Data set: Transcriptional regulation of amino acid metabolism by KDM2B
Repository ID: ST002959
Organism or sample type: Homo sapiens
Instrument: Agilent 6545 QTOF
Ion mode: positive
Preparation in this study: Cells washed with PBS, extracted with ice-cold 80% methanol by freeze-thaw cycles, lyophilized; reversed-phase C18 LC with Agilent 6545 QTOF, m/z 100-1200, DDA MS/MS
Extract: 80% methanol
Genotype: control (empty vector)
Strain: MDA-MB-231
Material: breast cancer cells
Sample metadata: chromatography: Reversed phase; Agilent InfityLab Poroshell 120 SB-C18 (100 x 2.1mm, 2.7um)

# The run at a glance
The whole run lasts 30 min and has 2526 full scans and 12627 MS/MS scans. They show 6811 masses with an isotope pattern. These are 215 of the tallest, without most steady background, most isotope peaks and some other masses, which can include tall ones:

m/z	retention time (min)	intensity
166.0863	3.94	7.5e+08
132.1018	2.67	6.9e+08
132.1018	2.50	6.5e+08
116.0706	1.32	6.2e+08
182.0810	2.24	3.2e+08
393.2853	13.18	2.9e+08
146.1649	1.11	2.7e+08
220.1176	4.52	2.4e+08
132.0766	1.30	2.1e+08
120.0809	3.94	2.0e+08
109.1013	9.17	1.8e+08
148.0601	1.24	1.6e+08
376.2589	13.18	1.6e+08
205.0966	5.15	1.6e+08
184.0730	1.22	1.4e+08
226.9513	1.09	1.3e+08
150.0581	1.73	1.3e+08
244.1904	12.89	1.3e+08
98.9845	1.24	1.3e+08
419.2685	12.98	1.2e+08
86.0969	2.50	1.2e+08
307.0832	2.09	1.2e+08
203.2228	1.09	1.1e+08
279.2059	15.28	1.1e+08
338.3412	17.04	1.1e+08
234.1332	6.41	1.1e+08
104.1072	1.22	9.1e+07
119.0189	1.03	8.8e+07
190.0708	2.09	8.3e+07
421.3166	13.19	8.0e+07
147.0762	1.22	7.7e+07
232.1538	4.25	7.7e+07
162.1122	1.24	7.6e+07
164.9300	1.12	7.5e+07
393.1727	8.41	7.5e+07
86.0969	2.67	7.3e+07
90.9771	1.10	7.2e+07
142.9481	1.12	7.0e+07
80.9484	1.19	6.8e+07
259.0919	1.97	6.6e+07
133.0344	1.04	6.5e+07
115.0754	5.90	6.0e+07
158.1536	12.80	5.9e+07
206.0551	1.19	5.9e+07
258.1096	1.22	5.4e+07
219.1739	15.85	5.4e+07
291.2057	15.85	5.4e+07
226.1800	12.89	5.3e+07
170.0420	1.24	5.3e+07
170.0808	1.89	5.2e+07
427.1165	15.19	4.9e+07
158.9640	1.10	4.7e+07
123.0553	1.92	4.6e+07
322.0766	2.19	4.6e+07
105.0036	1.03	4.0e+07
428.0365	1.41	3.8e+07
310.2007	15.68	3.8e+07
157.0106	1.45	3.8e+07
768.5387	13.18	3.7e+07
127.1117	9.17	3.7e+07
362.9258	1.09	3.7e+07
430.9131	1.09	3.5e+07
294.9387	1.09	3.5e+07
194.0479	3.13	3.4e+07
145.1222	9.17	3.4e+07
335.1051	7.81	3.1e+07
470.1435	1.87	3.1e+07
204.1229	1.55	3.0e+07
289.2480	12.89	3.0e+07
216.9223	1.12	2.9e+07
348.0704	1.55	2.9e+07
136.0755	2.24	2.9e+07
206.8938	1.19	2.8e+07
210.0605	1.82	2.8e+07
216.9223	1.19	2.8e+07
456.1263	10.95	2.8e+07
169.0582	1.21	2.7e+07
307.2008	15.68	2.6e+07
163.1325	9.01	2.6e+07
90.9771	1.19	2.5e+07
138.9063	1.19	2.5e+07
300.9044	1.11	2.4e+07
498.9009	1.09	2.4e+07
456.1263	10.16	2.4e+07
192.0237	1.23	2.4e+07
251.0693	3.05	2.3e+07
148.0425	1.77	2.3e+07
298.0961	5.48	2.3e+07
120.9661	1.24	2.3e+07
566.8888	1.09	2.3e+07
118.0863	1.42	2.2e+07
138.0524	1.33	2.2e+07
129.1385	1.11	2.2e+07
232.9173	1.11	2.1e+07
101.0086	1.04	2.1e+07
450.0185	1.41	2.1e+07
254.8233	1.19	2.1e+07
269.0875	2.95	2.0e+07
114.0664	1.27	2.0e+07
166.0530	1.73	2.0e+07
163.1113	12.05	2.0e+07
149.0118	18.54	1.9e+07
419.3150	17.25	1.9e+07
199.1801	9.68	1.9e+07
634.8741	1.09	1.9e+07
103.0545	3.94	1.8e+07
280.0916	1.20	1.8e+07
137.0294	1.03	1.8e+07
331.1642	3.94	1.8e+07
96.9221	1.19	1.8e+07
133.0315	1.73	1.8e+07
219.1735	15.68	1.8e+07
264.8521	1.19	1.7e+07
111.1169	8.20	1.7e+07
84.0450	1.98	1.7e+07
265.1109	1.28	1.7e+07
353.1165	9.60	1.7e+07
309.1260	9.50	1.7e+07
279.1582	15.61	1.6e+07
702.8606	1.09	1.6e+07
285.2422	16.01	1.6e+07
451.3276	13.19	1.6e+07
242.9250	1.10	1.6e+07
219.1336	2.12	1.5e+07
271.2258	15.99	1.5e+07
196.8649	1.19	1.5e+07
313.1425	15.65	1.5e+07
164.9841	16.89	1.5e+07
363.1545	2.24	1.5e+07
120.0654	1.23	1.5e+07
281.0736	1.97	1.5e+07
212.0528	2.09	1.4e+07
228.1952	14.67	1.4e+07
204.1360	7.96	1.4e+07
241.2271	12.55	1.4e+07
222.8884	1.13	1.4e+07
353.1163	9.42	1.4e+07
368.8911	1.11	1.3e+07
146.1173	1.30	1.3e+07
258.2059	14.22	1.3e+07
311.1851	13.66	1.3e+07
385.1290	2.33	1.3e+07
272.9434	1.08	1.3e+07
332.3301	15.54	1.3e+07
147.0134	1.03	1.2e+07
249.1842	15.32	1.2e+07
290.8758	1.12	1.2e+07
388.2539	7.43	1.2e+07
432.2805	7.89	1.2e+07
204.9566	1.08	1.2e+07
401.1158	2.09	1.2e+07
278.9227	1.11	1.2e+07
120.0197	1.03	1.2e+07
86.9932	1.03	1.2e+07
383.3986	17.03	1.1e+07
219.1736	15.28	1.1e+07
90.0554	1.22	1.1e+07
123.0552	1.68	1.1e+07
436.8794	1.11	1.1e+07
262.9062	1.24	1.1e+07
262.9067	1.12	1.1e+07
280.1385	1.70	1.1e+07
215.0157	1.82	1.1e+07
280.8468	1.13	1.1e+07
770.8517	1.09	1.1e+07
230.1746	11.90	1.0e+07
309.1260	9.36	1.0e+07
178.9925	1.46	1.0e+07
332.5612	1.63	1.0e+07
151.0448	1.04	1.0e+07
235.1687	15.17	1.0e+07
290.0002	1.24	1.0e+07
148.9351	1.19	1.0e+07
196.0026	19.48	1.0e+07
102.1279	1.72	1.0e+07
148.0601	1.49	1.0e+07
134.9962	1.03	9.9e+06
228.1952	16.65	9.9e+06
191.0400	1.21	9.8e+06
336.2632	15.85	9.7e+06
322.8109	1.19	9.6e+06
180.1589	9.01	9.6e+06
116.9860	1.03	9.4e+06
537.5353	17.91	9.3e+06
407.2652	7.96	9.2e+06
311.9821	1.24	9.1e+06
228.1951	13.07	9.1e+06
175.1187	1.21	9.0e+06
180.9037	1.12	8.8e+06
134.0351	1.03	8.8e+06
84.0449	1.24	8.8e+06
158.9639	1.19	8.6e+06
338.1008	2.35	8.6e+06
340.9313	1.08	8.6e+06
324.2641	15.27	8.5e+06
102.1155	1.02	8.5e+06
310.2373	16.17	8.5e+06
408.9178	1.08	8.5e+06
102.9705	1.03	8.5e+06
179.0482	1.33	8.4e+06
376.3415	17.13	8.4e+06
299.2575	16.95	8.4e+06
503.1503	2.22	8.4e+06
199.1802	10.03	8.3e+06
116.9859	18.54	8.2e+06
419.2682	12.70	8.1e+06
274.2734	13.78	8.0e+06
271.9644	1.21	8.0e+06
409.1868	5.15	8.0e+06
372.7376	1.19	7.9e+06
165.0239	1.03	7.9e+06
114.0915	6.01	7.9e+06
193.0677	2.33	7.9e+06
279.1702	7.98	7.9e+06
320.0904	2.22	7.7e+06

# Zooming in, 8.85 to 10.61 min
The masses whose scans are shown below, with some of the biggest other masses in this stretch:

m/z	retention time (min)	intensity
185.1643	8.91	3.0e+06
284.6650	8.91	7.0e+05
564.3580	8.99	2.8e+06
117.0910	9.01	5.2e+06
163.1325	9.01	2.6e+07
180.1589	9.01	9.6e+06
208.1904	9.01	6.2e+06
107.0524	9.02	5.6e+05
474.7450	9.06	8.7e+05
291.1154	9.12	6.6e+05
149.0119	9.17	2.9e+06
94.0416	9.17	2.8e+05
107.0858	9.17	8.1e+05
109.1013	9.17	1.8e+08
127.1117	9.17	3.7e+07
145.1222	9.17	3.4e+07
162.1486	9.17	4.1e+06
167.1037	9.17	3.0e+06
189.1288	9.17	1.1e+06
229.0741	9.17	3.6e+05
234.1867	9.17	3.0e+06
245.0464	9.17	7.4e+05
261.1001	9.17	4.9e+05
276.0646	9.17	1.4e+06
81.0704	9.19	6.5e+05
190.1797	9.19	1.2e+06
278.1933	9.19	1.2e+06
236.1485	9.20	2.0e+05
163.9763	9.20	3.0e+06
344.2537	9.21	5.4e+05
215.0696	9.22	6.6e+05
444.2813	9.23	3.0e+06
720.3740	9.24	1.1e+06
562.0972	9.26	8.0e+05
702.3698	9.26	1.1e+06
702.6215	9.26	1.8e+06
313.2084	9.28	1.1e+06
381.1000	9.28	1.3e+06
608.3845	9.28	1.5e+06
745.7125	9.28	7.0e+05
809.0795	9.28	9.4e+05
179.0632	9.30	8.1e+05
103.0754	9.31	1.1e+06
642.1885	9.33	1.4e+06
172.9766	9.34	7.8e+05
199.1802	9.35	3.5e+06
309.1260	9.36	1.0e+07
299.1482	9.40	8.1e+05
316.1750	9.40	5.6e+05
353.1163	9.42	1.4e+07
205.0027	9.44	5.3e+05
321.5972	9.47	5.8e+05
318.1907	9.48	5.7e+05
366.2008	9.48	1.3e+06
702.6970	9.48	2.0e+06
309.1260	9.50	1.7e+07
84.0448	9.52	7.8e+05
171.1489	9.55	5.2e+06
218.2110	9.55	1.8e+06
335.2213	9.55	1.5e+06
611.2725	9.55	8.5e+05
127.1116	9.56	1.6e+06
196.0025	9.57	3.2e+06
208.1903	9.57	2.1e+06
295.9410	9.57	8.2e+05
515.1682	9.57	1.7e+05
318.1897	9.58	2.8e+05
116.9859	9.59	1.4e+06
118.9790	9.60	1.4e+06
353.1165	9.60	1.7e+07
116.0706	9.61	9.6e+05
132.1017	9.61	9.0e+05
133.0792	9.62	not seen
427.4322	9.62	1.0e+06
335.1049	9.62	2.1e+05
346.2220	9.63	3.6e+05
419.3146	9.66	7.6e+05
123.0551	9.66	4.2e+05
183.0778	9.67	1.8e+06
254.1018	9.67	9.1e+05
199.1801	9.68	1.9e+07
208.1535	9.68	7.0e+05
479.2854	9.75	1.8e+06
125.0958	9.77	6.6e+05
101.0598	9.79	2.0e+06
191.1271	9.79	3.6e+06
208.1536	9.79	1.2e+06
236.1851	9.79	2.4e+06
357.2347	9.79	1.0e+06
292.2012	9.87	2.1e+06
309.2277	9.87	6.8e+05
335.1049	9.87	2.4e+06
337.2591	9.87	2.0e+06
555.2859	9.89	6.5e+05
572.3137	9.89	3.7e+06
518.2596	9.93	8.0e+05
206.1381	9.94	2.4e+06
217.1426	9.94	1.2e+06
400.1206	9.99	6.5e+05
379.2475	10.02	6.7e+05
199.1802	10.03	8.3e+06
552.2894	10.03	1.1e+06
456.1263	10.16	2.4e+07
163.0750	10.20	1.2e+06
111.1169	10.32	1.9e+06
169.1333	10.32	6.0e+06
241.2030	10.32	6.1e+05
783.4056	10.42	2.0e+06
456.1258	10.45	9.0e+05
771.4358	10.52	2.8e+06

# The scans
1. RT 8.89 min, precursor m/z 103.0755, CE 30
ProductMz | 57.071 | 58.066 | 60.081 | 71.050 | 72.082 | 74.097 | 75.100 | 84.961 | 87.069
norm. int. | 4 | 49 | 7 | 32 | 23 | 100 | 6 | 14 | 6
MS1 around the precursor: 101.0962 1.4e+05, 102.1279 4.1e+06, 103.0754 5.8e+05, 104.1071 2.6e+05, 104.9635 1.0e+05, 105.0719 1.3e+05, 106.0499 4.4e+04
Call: Best ion formula, uncertain: C5H11O2+.

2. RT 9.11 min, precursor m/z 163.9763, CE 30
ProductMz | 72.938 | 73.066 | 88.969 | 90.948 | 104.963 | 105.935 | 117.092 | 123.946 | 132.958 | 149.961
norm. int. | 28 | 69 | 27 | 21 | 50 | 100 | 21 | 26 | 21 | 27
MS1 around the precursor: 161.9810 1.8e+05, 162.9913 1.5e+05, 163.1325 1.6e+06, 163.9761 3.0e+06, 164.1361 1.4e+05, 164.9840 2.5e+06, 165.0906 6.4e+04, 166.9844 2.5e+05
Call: Reads as inorganic or metal-containing ion.

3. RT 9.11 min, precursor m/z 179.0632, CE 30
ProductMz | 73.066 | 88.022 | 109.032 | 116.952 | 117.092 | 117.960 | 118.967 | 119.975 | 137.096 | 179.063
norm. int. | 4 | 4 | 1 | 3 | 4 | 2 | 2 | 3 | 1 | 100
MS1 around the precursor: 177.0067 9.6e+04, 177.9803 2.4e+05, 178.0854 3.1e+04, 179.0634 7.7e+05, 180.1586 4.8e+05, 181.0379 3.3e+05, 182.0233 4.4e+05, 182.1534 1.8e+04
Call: Fragments with one fitting formula: 117.092 C6H13O2+. Formula: undetermined. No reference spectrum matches.

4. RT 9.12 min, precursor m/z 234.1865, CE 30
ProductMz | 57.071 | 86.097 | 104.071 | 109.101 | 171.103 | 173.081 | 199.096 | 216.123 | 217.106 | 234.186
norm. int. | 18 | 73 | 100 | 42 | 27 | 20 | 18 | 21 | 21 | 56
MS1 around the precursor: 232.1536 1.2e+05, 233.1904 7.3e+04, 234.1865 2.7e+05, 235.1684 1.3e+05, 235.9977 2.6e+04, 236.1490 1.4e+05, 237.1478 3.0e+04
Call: Best ion formula, uncertain: C15H24NO+.

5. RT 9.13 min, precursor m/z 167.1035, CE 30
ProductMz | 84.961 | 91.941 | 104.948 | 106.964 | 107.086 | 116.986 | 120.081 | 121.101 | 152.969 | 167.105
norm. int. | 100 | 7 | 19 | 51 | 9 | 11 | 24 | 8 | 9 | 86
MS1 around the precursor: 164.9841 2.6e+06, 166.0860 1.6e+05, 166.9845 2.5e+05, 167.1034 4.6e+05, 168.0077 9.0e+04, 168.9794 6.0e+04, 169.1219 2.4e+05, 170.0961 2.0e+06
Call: Formula: undetermined. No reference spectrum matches.

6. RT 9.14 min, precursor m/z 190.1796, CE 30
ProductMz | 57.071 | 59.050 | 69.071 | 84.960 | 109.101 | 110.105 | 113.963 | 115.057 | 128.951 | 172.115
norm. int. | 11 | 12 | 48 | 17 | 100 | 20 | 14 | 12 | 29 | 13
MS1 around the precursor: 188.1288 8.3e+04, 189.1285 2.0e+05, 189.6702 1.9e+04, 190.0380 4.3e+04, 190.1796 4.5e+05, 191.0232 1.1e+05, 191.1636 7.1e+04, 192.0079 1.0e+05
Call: C10H24NO2+; most likely C10H20O2 as [M+NH4]+. No structure assigned.
Peak assignments:
57.071: C4H9+
59.050: C3H7O+
69.071: C5H9+
109.101: C8H13+

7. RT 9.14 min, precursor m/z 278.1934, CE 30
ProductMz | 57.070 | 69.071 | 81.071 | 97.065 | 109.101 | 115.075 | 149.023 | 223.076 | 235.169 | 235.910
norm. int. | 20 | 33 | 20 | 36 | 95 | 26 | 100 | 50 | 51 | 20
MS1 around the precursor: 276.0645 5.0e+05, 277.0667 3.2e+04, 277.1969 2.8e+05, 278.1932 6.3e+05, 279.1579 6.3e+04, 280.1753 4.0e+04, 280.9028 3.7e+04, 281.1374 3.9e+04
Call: Fragments with one fitting formula: 81.071 C6H9+, 69.071 C5H9+, 57.070 C4H9+. Formula: undetermined. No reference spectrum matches.

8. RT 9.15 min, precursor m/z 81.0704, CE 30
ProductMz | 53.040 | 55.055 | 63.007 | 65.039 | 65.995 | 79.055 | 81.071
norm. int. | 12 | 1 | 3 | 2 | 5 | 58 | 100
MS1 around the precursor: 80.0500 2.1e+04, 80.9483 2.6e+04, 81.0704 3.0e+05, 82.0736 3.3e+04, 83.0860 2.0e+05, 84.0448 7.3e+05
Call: Mass differences fit C2H4 to 53.040. Fragments with one fitting formula: 79.055 C6H7+. Formula: undetermined. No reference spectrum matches.

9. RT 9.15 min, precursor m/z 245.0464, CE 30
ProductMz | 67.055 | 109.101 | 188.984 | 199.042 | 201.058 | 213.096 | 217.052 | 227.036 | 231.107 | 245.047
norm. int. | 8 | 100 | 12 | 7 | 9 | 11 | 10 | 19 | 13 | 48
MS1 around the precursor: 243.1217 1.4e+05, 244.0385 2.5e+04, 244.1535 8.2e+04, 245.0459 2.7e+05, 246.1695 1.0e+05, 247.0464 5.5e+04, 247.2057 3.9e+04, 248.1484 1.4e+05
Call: Mass differences fit H2O to 227.036. Fragments with one fitting formula: 109.101 C8H13+. Formula: undetermined. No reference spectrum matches.

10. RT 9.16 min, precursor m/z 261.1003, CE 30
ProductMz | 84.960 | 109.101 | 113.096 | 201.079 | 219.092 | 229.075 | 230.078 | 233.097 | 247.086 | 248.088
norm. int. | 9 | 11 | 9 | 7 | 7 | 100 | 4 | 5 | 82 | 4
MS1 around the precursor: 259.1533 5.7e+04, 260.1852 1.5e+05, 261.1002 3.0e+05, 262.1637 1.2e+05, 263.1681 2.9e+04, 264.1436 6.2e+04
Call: Mass differences fit CH4O to 229.075. Fragments with one fitting formula: 113.096 C7H13O+, 109.101 C8H13+. Formula: undetermined. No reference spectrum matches.

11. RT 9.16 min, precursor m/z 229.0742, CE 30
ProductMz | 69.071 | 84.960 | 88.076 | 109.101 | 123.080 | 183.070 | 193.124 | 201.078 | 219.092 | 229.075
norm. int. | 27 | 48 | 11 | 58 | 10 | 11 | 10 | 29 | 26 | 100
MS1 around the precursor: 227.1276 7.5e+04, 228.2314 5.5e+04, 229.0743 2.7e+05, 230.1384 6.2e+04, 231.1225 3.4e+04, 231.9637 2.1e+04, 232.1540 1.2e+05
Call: Mass differences fit CH2O2 to 183.070. Fragments with one fitting formula: 109.101 C8H13+, 88.076 C4H10NO+, 69.071 C5H9+. Formula: undetermined. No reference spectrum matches.

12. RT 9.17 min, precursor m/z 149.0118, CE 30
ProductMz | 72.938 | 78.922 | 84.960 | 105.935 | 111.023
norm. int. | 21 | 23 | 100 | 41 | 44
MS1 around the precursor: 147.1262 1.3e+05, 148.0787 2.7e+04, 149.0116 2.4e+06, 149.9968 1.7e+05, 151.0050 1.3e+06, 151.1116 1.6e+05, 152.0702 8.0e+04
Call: Reads as inorganic or metal-containing ion.

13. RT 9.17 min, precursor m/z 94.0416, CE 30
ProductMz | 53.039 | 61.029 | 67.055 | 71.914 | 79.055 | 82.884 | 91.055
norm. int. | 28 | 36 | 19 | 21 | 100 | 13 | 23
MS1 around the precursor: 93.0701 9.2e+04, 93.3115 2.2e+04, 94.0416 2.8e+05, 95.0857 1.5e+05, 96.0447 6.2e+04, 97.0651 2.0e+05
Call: Formula: undetermined. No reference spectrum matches.

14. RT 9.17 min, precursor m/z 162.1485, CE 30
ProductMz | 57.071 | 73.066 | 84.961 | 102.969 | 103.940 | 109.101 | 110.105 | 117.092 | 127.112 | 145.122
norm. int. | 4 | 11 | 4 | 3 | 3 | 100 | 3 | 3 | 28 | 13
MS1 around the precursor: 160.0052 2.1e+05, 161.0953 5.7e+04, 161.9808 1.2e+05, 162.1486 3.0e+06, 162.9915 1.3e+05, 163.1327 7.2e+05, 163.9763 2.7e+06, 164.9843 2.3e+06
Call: C8H20NO2+; most likely C8H16O2 as [M+NH4]+. No structure assigned.
Peak assignments:
57.071: C4H9+
73.066: C4H9O+ (C4H11NO lost)
109.101: C8H13+ (2 H2O + NH3 lost)
127.112: C8H15O+ (H2O + NH3 lost)
145.122: C8H17O2+ (NH3 lost)

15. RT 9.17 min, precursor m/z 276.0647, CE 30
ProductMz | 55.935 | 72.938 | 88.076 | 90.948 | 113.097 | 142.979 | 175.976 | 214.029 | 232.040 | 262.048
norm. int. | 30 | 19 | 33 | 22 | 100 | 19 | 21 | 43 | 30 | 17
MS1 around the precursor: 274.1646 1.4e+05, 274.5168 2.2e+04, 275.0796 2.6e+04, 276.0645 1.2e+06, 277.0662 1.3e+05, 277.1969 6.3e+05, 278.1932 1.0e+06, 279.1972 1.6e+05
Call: Probably not a sample metabolite as such: iron adduct ion, FeC10H20O5+.

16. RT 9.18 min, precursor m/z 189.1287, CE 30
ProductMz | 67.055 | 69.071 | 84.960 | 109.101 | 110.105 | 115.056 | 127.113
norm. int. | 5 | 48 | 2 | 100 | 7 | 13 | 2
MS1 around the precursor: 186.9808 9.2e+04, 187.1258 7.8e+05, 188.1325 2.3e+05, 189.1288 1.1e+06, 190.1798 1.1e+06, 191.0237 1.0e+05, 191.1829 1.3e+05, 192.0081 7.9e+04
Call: Fragments with one fitting formula: 109.101 C8H13+, 69.071 C5H9+. Formula: undetermined. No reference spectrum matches.

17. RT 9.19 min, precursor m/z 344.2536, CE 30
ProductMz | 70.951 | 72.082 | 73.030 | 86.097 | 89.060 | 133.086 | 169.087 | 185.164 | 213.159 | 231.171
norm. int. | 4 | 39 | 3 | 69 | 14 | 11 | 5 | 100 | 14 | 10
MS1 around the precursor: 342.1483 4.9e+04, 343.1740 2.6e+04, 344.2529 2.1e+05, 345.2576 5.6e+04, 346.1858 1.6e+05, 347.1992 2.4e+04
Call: The ion is C17H34N3O4+.
Peak assignments:
72.082: C4H10N+
86.097: C5H12N+
169.087: C9H13O3+
231.171: C11H23N2O3+

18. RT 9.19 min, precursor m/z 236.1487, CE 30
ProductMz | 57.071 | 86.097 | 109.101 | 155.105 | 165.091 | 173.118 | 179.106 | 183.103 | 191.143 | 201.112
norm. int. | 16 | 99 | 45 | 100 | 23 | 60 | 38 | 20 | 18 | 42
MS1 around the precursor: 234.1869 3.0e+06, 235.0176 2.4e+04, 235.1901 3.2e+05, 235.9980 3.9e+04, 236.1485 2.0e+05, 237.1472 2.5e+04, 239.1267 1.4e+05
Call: Best ion formula, uncertain: C10H22NO5+.
Peak assignments:
57.071: C4H9+
86.097: C5H12N+
109.101: C8H13+
165.091: C10H13O2+
173.118: C9H17O3+ (CH5NO2 lost)
183.103: C10H15O3+ (2 H2O + NH3 lost)

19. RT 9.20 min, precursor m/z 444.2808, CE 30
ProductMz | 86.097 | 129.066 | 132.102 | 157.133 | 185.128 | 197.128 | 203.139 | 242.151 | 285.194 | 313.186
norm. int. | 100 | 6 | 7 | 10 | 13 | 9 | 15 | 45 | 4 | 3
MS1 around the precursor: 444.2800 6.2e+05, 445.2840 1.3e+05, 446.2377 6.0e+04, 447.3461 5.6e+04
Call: C20H38N5O6+; most likely C20H37N5O6 as [M+H]+. No structure assigned.
Peak assignments:
86.097: C5H12N+
129.066: C5H9N2O2+
132.102: C6H14NO2+
157.133: C8H17N2O+
185.128: C9H17N2O2+
203.139: C9H19N2O3+
242.151: C11H20N3O3+

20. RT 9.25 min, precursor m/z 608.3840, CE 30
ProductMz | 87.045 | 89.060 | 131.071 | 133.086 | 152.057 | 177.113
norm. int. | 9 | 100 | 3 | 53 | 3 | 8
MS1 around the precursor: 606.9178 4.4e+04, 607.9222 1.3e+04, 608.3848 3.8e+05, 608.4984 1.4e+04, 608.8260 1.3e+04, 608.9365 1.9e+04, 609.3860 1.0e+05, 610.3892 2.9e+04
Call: Level 3: C26H54O14 | [M+NH4]+ | HO-PEG13-OH or isomer | OCCOCCOCCOCCOCCOCCOCCOCCOCCOCCOCCOCCOCCO.
Peak assignments:
87.045: C4H7O2+
89.060: C4H9O2+
133.086: C6H13O3+
177.113: C8H17O4+

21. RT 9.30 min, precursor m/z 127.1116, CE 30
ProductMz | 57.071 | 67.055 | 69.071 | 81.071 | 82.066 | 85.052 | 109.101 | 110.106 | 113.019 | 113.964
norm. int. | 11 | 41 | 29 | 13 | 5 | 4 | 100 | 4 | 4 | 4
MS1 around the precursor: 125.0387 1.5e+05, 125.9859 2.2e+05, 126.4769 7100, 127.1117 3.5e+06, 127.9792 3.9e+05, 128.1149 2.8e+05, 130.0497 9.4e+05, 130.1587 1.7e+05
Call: Appears at about the same time as scan 14, and the two masses fit one molecule, C8H16O2, as [M+NH4]+ there and [M+H-H2O]+ here. The ion is then C8H15O+.
Structure candidates for C8H14O [M+H]+, most likely first:
sulcatone, CC(=O)CCC=C(C)C: 0.44
5-Octen-2-one, CCC=CCCC(C)=O: 0.05
3,5-dimethylcyclohexanone, CC1CC(=O)CC(C)C1: 0.04
5-Methyl-5-hepten-2-one, CC=C(C)CCC(C)=O: 0.03
none of these: 0.44
Peak assignments:
57.071: C4H9+ (C4H6O lost)
67.055: C5H7+ (C3H8O lost)
69.071: C5H9+ (C3H6O lost)
81.071: C6H9+ (C2H6O lost)
109.101: C8H13+ (H2O lost)

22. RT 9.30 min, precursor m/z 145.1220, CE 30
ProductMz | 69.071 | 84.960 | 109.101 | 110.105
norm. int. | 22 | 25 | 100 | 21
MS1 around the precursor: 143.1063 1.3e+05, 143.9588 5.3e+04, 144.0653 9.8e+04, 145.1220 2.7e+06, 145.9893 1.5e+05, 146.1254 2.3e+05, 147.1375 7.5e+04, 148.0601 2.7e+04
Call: Elutes with scan 14, and together they fit one molecule, C8H16O2, as [M+NH4]+ there and [M+H]+ here. The ion is then C8H17O2+.
Peak assignments:
69.071: C5H9+ (C3H8O2 lost)
109.101: C8H13+ (2 H2O lost)

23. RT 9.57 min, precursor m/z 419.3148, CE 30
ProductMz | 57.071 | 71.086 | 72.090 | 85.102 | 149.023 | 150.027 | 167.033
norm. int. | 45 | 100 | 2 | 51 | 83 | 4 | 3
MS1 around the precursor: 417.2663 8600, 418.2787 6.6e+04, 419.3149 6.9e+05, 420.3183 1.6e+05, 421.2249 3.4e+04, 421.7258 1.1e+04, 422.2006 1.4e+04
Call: Tentative formulas, best first: C26H43O4+ 0.90. Under C26H43O4+: peaks explained: 149.023 C8H5O3+, 85.102 C6H13+, 71.086 C5H11+, 57.071 C4H9+. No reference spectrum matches. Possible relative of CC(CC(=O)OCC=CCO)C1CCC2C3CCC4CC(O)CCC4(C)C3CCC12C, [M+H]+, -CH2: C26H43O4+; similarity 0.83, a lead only.

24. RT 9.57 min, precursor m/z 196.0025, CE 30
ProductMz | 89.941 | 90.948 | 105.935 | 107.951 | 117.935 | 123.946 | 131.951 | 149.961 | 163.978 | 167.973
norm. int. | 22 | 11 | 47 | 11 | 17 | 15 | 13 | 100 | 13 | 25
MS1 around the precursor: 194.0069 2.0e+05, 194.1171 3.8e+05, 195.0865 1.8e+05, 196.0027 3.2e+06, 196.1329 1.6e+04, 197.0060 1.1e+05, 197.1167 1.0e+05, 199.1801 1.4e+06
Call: Reads as inorganic or metal-containing ion.

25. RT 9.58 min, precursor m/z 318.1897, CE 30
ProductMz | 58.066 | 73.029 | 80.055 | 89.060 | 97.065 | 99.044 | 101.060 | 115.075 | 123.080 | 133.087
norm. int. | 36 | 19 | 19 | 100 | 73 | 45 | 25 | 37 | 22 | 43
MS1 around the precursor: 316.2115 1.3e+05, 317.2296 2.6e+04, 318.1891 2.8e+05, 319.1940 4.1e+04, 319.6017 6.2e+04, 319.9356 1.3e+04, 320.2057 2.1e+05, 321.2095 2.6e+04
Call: The ion is C15H28NO6+. A better scan would help confirm this.
Peak assignments:
73.029: C3H5O2+
89.060: C4H9O2+
97.065: C6H9O+
99.044: C5H7O2+
101.060: C5H9O2+
115.075: C6H11O2+
123.080: C8H11O+
133.087: C6H13O3+

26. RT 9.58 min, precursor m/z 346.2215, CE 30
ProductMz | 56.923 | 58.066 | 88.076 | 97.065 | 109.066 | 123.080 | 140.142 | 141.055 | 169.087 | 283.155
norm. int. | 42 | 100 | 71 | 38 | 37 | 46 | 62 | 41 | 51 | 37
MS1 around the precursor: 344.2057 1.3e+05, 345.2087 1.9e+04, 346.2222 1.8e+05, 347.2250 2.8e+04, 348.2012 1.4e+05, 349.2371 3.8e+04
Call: Best ion formula, uncertain: C17H32NO6+. A better scan would help confirm this.
Peak assignments:
88.076: C4H10NO+
97.065: C6H9O+
109.066: C7H9O+
123.080: C8H11O+
141.055: C7H9O3+
169.087: C9H13O3+
283.155: C15H23O5+

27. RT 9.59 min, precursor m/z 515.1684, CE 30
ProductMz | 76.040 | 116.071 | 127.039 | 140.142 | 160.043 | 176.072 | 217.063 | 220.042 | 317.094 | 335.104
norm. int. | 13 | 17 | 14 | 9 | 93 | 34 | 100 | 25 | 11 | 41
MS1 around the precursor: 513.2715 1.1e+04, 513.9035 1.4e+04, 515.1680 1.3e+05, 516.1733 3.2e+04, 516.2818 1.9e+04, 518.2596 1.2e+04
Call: Fragments with one fitting formula: 127.039 C6H7O3+, 116.071 C5H10NO2+, 76.040 C2H6NO2+. Formula: undetermined. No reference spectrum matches.

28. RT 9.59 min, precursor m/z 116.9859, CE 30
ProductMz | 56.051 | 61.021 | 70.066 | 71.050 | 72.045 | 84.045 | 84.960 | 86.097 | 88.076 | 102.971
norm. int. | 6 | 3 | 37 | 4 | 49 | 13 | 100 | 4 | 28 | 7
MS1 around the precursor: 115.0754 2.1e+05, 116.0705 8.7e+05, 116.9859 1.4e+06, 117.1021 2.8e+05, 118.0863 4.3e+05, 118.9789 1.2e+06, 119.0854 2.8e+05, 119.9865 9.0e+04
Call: Mass differences fit CH4O to 84.960. Formula: undetermined. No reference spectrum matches.

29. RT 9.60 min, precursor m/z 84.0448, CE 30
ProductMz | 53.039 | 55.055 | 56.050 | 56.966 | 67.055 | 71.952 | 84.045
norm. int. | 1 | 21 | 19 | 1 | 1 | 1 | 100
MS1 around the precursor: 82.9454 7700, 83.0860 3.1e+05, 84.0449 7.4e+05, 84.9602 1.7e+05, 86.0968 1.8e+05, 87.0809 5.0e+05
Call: Mass differences fit CO to 56.050. Fragments with one fitting formula: 56.050 C3H6N+. Formula: undetermined. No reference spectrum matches.

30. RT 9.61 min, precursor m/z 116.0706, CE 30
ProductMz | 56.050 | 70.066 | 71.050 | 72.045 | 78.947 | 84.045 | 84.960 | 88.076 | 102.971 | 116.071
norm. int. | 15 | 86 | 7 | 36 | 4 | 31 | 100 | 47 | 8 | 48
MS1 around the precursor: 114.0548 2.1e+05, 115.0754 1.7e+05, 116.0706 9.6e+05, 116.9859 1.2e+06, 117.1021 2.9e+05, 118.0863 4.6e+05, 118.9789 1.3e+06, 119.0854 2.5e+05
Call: C5H10NO2+; most likely C5H9NO2 as [M+H]+. No structure assigned.
Peak assignments:
56.050: C3H6N+ (C2H4O2 lost)
70.066: C4H8N+ (CH2O2 lost)
71.050: C4H7O+ (CH3NO lost)
72.045: C3H6NO+ (C2H4O lost)
84.045: C4H6NO+ (CH4O lost)
88.076: C4H10NO+ (CO lost)
116.071: C5H10NO2+ (precursor)

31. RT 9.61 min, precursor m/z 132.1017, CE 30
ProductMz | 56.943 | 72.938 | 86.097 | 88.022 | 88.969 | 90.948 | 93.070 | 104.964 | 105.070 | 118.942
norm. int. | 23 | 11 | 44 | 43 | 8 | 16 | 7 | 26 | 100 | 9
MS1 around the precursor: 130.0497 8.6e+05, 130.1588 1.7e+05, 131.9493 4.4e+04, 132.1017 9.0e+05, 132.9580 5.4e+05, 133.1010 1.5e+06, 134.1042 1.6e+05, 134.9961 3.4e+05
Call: The ion is C6H14NO2+. Some main peaks are unassigned, so the spectrum may be mixed.

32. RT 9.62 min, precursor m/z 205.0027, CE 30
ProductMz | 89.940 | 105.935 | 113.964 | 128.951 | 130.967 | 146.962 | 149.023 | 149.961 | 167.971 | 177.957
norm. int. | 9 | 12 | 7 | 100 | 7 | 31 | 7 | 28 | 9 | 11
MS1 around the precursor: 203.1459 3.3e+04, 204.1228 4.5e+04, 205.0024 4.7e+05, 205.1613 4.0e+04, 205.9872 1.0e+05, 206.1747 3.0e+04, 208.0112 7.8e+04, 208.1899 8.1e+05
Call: Reads as inorganic or metal-containing ion.

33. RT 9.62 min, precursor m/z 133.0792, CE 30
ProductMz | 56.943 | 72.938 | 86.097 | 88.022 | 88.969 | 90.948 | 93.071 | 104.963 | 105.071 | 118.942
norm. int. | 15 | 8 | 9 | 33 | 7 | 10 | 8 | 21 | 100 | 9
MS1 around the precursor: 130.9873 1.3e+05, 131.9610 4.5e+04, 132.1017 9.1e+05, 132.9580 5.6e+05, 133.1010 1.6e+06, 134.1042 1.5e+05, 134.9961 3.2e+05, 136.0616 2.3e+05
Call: Best ion formula, uncertain: C5H13N2S+. Some main peaks are unassigned, so the spectrum may be mixed.

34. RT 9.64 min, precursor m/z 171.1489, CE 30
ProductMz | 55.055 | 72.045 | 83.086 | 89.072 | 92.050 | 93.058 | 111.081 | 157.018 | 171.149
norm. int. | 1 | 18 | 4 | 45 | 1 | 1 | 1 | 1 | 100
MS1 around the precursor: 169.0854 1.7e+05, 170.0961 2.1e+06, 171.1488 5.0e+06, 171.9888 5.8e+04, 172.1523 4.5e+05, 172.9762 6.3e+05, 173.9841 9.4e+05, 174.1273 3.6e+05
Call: Tentatively 3-Cyclohexyl-1,1-dimethylurea, CN(C)C(=O)NC1CCCCC1 (C9H18N2O, [M+H]+).
Structure candidates for C9H18N2O [M+H]+, most likely first:
3-Cyclohexyl-1,1-dimethylurea, CN(C)C(=O)NC1CCCCC1: 0.66
none of these: 0.34
Peak assignments:
72.045: C3H6NO+ (C6H13N lost)
83.086: C6H11+ (C3H8N2O lost)
89.072: C3H9N2O+ (C6H10 lost)
171.149: C9H19N2O+ (precursor)

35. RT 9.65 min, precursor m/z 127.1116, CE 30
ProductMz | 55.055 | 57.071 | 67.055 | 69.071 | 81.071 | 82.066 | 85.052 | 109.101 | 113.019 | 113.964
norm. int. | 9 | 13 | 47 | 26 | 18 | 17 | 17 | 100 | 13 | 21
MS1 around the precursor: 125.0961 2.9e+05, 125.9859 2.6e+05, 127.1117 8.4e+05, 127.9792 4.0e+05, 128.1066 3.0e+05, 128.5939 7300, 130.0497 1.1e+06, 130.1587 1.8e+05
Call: Best ion formula, uncertain: C8H15O+. Another ion of the same compound would help confirm this.
Peak assignments:
55.055: C4H7+ (C4H8O lost)
57.071: C4H9+ (C4H6O lost)
67.055: C5H7+ (C3H8O lost)
69.071: C5H9+ (C3H6O lost)
81.071: C6H9+ (C2H6O lost)
109.101: C8H13+ (H2O lost)

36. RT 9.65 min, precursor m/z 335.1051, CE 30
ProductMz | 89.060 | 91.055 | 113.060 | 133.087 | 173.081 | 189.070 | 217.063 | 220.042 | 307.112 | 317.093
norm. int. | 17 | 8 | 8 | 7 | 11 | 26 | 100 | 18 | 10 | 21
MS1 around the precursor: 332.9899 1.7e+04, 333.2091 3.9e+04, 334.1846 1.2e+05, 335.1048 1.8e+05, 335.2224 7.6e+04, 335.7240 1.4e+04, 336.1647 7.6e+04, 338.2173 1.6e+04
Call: [M+H]+ of C16H18N2O4S; a weak lead is Penicillin G, CC1(C)SC2C(NC(=O)Cc3ccccc3)C(=O)N2C1C(=O)O or something close to it.

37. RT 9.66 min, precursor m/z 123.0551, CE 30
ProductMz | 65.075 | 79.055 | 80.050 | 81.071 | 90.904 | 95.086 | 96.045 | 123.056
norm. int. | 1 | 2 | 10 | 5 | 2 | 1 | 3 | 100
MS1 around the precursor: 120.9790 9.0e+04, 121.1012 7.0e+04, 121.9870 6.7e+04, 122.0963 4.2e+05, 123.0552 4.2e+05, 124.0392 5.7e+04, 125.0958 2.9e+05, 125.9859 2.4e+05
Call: [M+H]+ of C6H6N2O, probably Nicotinamide, NC(=O)c1cccnc1.
Structure candidates for C6H6N2O [M+H]+, most likely first:
Nicotinamide, NC(=O)c1cccnc1: 0.88
Isonicotinamide, NC(=O)c1ccncc1: 0.06
none of these: 0.06
Peak assignments:
80.050: C5H6N+ (HNCO lost)
96.045: C5H6NO+ (HCN lost)
123.056: C6H7N2O+ (precursor)

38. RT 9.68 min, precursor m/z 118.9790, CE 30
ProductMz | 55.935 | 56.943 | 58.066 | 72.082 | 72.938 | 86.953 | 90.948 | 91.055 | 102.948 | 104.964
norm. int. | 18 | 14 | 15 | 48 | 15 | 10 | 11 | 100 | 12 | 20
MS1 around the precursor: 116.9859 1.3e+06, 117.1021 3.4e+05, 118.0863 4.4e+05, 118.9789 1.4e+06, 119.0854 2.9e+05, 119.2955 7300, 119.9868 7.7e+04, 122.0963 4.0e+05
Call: Reads as inorganic or metal-containing ion. A better scan would help confirm this.

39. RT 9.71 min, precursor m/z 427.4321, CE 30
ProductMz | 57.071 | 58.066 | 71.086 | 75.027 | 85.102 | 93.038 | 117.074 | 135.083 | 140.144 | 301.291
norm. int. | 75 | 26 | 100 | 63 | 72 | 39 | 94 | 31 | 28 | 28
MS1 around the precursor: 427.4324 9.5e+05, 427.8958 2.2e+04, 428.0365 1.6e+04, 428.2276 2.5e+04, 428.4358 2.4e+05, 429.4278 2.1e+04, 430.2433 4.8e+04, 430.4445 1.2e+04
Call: Fragments with one fitting formula: 140.144 C9H18N+, 85.102 C6H13+, 71.086 C5H11+. Formula: undetermined. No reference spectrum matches.

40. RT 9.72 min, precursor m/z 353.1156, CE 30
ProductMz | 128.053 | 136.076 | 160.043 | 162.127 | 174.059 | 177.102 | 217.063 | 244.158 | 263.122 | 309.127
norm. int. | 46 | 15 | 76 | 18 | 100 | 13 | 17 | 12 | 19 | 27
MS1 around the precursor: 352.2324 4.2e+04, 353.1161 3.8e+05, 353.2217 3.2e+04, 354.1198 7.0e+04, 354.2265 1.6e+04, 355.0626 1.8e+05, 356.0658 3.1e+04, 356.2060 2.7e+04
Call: Tentatively Benzylpenicilloic acid, CC1(C)SC(C(NC(=O)Cc2ccccc2)C(=O)O)NC1C(=O)O (C16H20N2O5S, [M+H]+).
Structure candidates for C16H20N2O5S [M+H]+, most likely first:
Benzylpenicilloic acid, CC1(C)SC(C(NC(=O)Cc2ccccc2)C(=O)O)NC1C(=O)O: 0.53
CC1(C)C(C(=O)O)N2C(=O)C(NC(=O)Cc3ccccc3)C2[SH]1O: 0.08
none of these: 0.39
Peak assignments:
128.053: C6H10NS+
136.076: C8H10NO+
160.043: C6H10NO2S+
174.059: C7H12NO2S+
177.102: C10H13N2O+
244.158: C15H20N2O+•
263.122: C14H19N2OS+ (C2H2O4 lost)
309.127: C15H21N2O3S+ (CO2 lost)

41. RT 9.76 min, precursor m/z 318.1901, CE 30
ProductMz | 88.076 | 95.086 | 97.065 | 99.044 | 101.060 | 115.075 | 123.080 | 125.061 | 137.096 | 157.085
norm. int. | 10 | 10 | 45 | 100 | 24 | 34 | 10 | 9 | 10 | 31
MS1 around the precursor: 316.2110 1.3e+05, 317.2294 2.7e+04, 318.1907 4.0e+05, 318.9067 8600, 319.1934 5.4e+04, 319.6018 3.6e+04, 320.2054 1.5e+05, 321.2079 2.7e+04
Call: C15H28NO6+; most likely C15H24O6 as [M+NH4]+. No structure assigned.
Peak assignments:
95.086: C7H11+
97.065: C6H9O+
99.044: C5H7O2+
101.060: C5H9O2+
115.075: C6H11O2+
123.080: C8H11O+
125.061: C7H9O2+
137.096: C9H13O+

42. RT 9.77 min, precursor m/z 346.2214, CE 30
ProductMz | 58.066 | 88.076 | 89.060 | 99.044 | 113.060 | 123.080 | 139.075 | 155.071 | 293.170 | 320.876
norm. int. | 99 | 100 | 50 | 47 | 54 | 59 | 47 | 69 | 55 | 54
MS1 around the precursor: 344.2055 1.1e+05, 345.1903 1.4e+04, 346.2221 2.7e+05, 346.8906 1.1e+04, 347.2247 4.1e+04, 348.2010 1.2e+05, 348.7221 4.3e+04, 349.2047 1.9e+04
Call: Best ion formula, uncertain: C17H32NO6+. A better scan would help confirm this.
Peak assignments:
58.066: C3H8N+
88.076: C4H10NO+
89.060: C4H9O2+
99.044: C5H7O2+
113.060: C6H9O2+
123.080: C8H11O+
139.075: C8H11O2+
155.071: C8H11O3+

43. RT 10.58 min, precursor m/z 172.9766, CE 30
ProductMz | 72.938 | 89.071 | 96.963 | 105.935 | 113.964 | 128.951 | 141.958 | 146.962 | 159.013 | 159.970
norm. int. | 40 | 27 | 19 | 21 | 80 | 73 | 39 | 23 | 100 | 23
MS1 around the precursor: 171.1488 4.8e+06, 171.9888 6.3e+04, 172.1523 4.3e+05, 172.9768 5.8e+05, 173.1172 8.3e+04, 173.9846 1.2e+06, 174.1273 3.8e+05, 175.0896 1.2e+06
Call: Reads as inorganic or metal-containing ion.

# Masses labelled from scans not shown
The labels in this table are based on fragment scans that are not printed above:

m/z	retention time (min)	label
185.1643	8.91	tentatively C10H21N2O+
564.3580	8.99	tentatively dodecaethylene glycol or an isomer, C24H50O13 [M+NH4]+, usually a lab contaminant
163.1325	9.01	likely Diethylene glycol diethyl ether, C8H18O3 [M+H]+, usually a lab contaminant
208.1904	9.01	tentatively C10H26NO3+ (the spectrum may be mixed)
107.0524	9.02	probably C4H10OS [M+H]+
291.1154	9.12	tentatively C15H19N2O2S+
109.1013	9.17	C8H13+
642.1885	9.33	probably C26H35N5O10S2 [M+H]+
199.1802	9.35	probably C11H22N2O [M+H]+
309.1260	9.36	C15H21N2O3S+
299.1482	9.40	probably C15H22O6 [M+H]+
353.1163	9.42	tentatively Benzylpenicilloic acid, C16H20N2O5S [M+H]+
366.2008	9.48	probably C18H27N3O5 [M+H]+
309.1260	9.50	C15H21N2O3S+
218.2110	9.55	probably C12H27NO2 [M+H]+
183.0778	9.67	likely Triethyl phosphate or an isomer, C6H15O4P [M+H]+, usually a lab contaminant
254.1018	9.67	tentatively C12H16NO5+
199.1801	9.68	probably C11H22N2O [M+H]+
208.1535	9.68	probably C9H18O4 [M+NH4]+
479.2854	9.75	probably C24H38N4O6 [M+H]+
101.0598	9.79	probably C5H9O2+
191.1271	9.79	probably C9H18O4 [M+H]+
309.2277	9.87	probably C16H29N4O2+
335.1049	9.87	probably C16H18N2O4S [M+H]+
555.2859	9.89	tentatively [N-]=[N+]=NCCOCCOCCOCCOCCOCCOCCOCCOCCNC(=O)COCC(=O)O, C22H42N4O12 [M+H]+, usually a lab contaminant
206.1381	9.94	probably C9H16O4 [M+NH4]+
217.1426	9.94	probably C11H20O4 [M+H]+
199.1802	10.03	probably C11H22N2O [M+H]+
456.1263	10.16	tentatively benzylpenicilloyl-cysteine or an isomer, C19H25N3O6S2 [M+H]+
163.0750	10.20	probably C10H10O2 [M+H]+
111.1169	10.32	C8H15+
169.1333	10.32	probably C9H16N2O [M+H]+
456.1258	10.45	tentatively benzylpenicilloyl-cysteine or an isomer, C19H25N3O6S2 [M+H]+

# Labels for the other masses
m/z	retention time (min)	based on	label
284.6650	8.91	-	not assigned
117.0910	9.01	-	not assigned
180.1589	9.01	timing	probably [M+NH4]+ of the molecule that gives 163.1325 (likely Diethylene glycol diethyl ether), usually a lab contaminant
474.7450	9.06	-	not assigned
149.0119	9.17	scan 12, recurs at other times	probably an inorganic or metal-containing ion (perhaps background, or a peak's tail)
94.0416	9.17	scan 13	not assigned
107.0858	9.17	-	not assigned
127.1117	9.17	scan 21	probably C8H14O [M+H]+
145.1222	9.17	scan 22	probably C8H16O2 [M+H]+
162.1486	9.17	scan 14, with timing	probably [M+NH4]+ of the molecule that gives 145.1222 (C8H16O2)
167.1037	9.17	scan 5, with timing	probably [M+Na]+ of the molecule that gives 145.1222 (C8H16O2)
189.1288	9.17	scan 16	not assigned
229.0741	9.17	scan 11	not assigned
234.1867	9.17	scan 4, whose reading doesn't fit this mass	not assigned
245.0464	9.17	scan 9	not assigned
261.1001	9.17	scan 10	not assigned
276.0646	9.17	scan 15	probably an iron adduct ion
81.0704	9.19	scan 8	not assigned
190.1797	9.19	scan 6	probably C10H20O2 [M+NH4]+
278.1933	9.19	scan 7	not assigned
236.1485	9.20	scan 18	tentatively C10H22NO5+
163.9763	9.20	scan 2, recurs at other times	probably an inorganic or metal-containing ion (perhaps background, or a peak's tail)
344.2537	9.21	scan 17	C17H34N3O4+
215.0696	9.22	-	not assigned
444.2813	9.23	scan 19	probably C20H37N5O6 [M+H]+
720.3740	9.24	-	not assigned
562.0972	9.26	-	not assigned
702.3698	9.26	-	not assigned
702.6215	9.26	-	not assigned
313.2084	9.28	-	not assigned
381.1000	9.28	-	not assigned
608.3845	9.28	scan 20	tentatively HO-PEG13-OH or an isomer, C26H54O14 [M+NH4]+, usually a lab contaminant
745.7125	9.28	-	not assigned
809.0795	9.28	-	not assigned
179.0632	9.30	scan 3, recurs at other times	not assigned (perhaps background, or a peak's tail)
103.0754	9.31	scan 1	tentatively C5H11O2+
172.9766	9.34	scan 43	probably an inorganic or metal-containing ion
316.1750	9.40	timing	probably [M+NH4]+ of the molecule that gives 299.1482 (C15H22O6)
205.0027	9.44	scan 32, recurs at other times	probably an inorganic or metal-containing ion (perhaps background, or a peak's tail)
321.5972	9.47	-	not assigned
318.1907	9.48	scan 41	probably C15H24O6 [M+NH4]+
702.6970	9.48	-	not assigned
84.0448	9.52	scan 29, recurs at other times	not assigned (perhaps background, or a peak's tail)
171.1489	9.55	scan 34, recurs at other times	tentatively 3-Cyclohexyl-1,1-dimethylurea, C9H18N2O [M+H]+ (perhaps background, or a peak's tail)
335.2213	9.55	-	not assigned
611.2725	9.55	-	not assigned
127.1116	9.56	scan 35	tentatively C8H15O+
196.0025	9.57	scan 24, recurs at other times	probably an inorganic or metal-containing ion (perhaps background, or a peak's tail)
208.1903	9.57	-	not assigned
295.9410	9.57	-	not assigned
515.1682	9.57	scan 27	not assigned
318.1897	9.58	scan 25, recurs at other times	probably C15H28NO6+ (perhaps background, or a peak's tail)
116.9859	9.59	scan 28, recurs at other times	not assigned (perhaps background, or a peak's tail)
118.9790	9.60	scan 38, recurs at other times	probably an inorganic or metal-containing ion (perhaps background, or a peak's tail)
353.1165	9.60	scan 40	tentatively Benzylpenicilloic acid, C16H20N2O5S [M+H]+
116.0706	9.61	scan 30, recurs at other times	probably C5H9NO2 [M+H]+ (perhaps background, or a peak's tail)
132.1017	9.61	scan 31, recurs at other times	probably C6H14NO2+ (the spectrum may be mixed) (perhaps background, or a peak's tail)
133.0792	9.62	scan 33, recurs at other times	tentatively C5H13N2S+ (the spectrum may be mixed) (not in the survey scan, so doubtful) (perhaps background, or a peak's tail)
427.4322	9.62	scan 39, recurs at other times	not assigned (perhaps background, or a peak's tail)
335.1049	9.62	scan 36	tentatively Penicillin G or an isomer, C16H18N2O4S [M+H]+
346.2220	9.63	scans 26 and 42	tentatively C17H32NO6+
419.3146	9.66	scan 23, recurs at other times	not assigned (perhaps background, or a peak's tail)
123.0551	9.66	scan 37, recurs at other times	likely Nicotinamide, C6H6N2O [M+H]+ (perhaps background, or a peak's tail)
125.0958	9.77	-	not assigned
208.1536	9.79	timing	probably [M+NH4]+ of the molecule that gives 191.1271 (C9H18O4)
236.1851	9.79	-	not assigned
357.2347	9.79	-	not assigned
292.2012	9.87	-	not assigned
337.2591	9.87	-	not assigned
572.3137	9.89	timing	probably [M+NH4]+ of the molecule that gives 555.2859 (C22H42N4O12), usually a lab contaminant
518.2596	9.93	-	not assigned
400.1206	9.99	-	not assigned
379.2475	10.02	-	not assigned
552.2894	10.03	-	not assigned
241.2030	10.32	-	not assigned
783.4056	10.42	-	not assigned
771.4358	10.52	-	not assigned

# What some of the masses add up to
- At 9.01 min, 2 masses probably come from one molecule, likely Diethylene glycol diethyl ether (C8H18O3), usually a lab contaminant: 163.1325 [M+H]+ and 180.1589 [M+NH4]+.
- At 9.17 min, 3 masses probably come from one molecule, C8H16O2: 145.1222 [M+H]+, 167.1037 [M+Na]+ and 162.1486 [M+NH4]+.
- At 9.40 min, 2 masses probably come from one molecule, C15H22O6: 299.1482 [M+H]+ and 316.1750 [M+NH4]+.
- At 9.79 min, 2 masses probably come from one molecule, C9H18O4: 191.1271 [M+H]+ and 208.1536 [M+NH4]+.
- At 9.89 min, 2 masses probably come from one molecule, tentatively [N-]=[N+]=NCCOCCOCCOCCOCCOCCOCCOCCOCCNC(=O)COCC(=O)O (C22H42N4O12), usually a lab contaminant: 555.2859 [M+H]+ and 572.3137 [M+NH4]+.